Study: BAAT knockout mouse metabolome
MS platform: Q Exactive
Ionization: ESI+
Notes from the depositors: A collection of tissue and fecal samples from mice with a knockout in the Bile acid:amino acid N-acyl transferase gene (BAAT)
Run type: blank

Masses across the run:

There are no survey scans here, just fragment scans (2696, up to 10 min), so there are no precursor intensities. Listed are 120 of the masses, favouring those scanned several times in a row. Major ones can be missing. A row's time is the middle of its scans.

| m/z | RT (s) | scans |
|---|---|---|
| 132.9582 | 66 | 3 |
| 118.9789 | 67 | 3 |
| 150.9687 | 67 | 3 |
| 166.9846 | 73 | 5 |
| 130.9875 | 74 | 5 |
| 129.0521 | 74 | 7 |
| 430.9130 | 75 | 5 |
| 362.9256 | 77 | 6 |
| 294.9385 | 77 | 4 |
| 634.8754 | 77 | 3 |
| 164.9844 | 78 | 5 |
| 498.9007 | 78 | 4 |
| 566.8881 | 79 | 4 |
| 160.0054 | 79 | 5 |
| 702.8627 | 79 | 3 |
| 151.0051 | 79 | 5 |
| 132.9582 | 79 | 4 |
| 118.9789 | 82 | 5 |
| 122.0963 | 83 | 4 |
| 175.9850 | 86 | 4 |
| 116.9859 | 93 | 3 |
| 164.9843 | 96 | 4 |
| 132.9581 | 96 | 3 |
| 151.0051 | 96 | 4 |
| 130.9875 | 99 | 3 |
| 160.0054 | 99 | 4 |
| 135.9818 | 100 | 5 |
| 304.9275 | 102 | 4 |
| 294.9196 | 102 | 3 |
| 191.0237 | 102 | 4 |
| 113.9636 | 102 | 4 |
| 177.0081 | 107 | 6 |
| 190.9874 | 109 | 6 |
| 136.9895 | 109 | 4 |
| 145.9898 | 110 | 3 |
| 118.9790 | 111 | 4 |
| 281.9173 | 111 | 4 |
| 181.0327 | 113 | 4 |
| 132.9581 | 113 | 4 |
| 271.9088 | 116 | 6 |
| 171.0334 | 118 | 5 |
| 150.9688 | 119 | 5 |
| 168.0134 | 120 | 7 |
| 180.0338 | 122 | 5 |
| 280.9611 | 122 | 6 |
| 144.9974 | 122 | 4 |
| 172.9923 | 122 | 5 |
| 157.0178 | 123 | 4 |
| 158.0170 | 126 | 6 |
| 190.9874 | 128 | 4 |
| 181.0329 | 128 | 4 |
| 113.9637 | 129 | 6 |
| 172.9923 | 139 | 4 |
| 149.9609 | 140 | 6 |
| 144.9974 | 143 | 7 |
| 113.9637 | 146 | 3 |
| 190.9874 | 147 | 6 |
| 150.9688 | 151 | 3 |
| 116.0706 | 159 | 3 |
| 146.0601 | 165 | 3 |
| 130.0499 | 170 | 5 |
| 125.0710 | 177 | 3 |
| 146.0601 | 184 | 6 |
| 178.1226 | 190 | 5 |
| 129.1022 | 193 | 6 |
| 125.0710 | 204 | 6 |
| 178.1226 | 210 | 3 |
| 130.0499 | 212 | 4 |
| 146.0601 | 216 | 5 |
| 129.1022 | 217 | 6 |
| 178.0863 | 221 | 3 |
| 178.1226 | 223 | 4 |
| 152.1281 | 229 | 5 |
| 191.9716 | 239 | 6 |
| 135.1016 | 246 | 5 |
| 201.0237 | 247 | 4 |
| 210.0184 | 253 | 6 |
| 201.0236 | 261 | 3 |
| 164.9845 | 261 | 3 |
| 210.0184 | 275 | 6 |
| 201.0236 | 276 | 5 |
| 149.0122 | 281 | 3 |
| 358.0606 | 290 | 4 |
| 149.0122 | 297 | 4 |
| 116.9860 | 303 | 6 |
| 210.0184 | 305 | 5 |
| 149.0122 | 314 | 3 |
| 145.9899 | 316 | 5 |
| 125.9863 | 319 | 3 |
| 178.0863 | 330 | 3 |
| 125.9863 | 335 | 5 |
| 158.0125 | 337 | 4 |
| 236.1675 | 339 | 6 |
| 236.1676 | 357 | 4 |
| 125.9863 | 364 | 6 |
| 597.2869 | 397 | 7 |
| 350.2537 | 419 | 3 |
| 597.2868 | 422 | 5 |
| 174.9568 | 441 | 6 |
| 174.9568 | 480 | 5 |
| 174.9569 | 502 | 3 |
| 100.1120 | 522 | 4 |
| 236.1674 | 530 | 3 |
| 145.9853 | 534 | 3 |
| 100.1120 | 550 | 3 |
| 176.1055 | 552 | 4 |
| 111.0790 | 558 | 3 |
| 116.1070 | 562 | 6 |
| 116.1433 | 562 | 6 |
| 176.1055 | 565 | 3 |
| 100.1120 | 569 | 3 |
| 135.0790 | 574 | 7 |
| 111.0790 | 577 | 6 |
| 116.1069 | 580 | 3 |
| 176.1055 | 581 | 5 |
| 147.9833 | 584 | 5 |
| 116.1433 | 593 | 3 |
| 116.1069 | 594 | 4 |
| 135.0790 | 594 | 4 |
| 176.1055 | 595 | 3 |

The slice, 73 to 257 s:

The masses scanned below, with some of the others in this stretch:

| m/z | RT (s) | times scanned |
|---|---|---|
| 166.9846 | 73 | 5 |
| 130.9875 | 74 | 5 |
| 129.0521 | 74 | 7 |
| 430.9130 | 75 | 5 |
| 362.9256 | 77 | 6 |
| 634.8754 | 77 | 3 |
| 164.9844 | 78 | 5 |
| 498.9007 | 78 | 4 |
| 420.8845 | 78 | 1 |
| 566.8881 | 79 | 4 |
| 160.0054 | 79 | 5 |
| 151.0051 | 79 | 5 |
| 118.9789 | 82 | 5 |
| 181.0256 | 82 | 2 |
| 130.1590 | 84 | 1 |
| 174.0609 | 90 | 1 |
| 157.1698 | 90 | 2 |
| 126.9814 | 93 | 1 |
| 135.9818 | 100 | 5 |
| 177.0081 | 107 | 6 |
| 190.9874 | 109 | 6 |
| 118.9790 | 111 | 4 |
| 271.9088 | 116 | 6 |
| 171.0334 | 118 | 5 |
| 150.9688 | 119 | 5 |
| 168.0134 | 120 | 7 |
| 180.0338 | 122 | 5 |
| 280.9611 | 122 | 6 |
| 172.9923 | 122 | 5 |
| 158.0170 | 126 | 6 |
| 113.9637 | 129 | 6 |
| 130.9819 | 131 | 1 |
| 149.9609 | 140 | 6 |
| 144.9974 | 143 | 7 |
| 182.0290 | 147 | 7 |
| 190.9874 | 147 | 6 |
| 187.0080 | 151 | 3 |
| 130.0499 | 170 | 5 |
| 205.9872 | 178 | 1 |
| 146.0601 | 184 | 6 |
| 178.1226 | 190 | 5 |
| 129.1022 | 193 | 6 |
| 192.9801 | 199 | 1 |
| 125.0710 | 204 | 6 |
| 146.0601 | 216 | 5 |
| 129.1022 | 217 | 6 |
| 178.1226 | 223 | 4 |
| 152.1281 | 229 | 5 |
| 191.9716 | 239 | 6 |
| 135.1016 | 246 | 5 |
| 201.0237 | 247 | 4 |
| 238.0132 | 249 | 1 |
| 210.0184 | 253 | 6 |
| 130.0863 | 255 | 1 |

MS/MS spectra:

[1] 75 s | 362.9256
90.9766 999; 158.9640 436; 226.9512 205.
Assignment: Reads as salt cluster ion. (p = 0.80)

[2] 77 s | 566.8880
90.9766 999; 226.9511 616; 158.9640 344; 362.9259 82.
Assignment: Reads as salt cluster ion. (p = 0.80)

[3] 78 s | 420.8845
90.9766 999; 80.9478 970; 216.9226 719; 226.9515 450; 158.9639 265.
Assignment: Reads as inorganic or metal-containing ion. (p = 0.80)

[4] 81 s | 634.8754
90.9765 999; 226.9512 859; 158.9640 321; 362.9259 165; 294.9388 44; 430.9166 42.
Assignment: Reads as salt cluster ion. (p = 0.80)

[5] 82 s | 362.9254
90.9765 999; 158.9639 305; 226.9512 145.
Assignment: Reads as salt cluster ion. (p = 0.80)

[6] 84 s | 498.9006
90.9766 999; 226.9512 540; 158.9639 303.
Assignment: Reads as salt cluster ion. (p = 0.96)

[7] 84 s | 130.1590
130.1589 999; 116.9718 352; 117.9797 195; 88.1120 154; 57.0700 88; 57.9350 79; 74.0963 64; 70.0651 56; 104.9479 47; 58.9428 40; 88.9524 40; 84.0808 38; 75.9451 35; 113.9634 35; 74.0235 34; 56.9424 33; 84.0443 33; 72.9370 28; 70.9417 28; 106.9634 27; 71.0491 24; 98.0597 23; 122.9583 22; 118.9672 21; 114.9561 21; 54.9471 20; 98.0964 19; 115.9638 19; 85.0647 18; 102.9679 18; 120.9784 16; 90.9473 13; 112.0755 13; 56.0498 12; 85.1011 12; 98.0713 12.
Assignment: The ion is C8H20N+.

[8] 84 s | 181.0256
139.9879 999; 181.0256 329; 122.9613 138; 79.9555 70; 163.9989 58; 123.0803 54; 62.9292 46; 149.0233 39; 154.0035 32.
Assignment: Tentative composition C10H6NaO2+. Another ion of the same compound would help confirm this.

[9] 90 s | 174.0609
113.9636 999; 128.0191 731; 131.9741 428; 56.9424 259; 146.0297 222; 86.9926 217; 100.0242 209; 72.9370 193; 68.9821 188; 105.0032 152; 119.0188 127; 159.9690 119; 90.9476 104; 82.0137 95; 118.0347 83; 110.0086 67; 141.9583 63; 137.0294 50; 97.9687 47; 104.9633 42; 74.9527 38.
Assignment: Mass differences fit C2H4 to 146.0297, C2H6O to 128.0191.

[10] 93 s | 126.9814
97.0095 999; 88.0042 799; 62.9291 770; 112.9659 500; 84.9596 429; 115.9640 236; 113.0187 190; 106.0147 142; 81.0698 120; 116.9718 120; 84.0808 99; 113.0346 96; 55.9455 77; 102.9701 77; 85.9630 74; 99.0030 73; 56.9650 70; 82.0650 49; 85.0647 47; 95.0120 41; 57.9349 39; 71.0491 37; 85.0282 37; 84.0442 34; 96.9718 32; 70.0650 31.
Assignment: Unassigned.

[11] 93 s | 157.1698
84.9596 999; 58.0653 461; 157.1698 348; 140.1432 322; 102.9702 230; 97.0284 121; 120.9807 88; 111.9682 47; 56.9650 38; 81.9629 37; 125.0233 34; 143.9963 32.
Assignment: The ion is C9H21N2+. Much of the strong signal is not assigned to this ion.

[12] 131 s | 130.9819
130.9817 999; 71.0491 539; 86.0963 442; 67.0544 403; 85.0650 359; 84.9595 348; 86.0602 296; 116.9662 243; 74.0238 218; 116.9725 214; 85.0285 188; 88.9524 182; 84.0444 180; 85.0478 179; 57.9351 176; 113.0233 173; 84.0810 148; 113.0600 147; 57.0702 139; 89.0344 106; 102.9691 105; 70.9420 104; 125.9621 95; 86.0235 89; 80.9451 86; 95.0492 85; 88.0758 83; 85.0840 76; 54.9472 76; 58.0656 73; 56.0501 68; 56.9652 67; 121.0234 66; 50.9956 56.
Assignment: Unassigned.

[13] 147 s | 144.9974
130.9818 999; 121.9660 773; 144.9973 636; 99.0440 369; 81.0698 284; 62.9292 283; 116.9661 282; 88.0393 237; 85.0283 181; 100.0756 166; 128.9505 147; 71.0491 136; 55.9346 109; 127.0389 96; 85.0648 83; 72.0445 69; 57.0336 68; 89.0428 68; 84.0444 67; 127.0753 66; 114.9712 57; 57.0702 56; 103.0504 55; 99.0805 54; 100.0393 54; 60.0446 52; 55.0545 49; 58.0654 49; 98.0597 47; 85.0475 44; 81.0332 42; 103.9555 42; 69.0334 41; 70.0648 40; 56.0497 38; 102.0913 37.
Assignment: Reads as inorganic or metal-containing ion. This scan alone may not settle the call. (p = 0.78)

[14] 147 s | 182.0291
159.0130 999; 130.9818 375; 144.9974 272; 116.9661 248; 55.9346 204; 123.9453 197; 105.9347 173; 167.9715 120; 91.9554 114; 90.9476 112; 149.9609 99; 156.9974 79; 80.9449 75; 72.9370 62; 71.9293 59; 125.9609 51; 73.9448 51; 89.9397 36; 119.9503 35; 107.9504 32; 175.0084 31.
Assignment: Reads as inorganic or metal-containing ion. (p = 0.80)

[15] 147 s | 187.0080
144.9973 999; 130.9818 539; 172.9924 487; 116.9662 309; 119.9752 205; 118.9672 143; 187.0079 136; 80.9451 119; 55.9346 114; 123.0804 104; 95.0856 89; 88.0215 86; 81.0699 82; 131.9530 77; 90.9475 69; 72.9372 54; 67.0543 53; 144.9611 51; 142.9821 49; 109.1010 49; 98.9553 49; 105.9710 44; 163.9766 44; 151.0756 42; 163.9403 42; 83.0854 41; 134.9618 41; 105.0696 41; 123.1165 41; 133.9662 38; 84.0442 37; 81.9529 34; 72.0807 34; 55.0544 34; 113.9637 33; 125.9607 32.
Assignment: Reads as inorganic or metal-containing ion. This scan alone may not settle the call. (p = 0.78)

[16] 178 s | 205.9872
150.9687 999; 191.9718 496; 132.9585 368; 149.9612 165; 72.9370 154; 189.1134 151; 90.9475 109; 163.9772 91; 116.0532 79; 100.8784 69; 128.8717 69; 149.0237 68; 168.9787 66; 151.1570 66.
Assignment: Reads as inorganic or metal-containing ion. (p = 0.80)

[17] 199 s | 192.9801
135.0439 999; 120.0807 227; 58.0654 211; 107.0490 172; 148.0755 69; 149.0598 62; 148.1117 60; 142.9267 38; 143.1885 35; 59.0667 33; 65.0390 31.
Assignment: Unknown.

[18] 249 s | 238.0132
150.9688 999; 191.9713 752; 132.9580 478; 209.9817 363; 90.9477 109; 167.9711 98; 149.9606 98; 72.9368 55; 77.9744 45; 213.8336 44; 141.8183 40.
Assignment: Reads as inorganic or metal-containing ion. (p = 0.80)

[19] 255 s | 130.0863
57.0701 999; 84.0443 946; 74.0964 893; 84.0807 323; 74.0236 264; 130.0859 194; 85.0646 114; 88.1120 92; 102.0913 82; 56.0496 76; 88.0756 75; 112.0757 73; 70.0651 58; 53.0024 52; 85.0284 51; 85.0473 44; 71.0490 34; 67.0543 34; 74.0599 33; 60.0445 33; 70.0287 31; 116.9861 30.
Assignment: Likely formula C6H11NO2 ([M+H]+, ion C6H12NO2+). This scan alone may not settle the call. (p = 0.86).
Fragment ions: 130.0859 C6H12NO2+ (precursor) | 112.0757 C6H10NO+ loss of H2O | 102.0913 C5H12NO+ loss of CO | 88.0756 C4H10NO+ loss of C2H2O | 85.0646 C5H9O+ loss of CH3NO | 85.0284 C4H5O2+ loss of C2H7N | 84.0807 C5H10N+ loss of CH2O2 | 84.0443 C4H6NO+ loss of C2H6O | 74.0964 C4H12N+ loss of C2O2 | 74.0236 C2H4NO2+ loss of C4H8 | 70.0651 C4H8N+ loss of C2H4O2 | 57.0701 C4H9+ loss of C2H3NO2 | 56.0496 C3H6N+ loss of C3H6O2 | 53.0024 C3HO+
Ranked candidates for C6H11NO2 [M+H]+: Pipecolic acid, O=C(O)C1CCCCN1 18% | cycloleucine, NC1(C(=O)O)CCCC1 4% | 2-imino-3-methylpentanoic acid, CCC(C)C(=N)C(=O)O 4% | N-(2-methylpropyl)-2-oxoacetamide, CC(C)CNC(=O)C=O 3% | other 71%

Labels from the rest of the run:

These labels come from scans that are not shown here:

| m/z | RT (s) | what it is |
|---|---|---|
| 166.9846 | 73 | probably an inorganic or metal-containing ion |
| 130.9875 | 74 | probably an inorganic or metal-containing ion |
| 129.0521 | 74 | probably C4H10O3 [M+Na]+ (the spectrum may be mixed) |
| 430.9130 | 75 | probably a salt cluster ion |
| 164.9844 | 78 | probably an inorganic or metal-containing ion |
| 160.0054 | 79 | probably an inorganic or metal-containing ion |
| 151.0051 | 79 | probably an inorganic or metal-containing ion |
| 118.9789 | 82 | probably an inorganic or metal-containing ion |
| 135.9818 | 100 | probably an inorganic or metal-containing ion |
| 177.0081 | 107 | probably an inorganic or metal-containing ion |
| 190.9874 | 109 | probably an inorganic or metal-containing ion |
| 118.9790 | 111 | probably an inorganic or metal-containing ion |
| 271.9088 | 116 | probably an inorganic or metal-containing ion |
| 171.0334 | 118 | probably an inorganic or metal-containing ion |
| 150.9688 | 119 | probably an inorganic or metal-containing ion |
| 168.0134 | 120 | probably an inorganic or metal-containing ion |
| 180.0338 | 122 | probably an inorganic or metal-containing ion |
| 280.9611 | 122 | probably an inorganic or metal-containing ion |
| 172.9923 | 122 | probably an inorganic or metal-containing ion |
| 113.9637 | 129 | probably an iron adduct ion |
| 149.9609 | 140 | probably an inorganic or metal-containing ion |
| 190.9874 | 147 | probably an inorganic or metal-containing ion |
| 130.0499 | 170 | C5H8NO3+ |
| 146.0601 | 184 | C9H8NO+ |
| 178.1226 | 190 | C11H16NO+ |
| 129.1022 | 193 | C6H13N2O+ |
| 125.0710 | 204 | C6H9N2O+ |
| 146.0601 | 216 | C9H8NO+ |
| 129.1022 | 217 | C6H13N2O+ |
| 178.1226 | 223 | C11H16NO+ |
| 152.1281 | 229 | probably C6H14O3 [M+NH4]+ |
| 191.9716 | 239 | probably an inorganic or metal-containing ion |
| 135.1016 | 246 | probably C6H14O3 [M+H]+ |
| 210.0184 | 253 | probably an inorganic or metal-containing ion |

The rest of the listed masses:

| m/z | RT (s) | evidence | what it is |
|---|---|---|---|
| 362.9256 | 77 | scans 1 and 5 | probably a salt cluster ion |
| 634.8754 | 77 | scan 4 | probably a salt cluster ion |
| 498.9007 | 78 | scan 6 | probably a salt cluster ion |
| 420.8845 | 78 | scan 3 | probably an inorganic or metal-containing ion |
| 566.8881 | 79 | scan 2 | probably a salt cluster ion |
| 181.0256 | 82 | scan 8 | tentatively C10H6NaO2+ |
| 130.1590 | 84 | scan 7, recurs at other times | probably C8H20N+ (perhaps background, or a peak's tail) |
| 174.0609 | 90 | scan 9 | not assigned |
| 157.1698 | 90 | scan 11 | probably C9H21N2+ (the spectrum may be mixed) |
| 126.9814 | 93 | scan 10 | not assigned |
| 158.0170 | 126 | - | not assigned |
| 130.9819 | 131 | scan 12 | not assigned |
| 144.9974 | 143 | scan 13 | probably an inorganic or metal-containing ion |
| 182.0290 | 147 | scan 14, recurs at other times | probably an inorganic or metal-containing ion (perhaps background, or a peak's tail) |
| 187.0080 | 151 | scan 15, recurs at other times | probably an inorganic or metal-containing ion (perhaps background, or a peak's tail) |
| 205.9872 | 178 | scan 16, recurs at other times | probably an inorganic or metal-containing ion (perhaps background, or a peak's tail) |
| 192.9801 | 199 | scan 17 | not assigned |
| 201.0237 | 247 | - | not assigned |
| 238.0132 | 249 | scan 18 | probably an inorganic or metal-containing ion |
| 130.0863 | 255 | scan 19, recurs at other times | probably C6H11NO2 [M+H]+ (perhaps background, or a peak's tail) |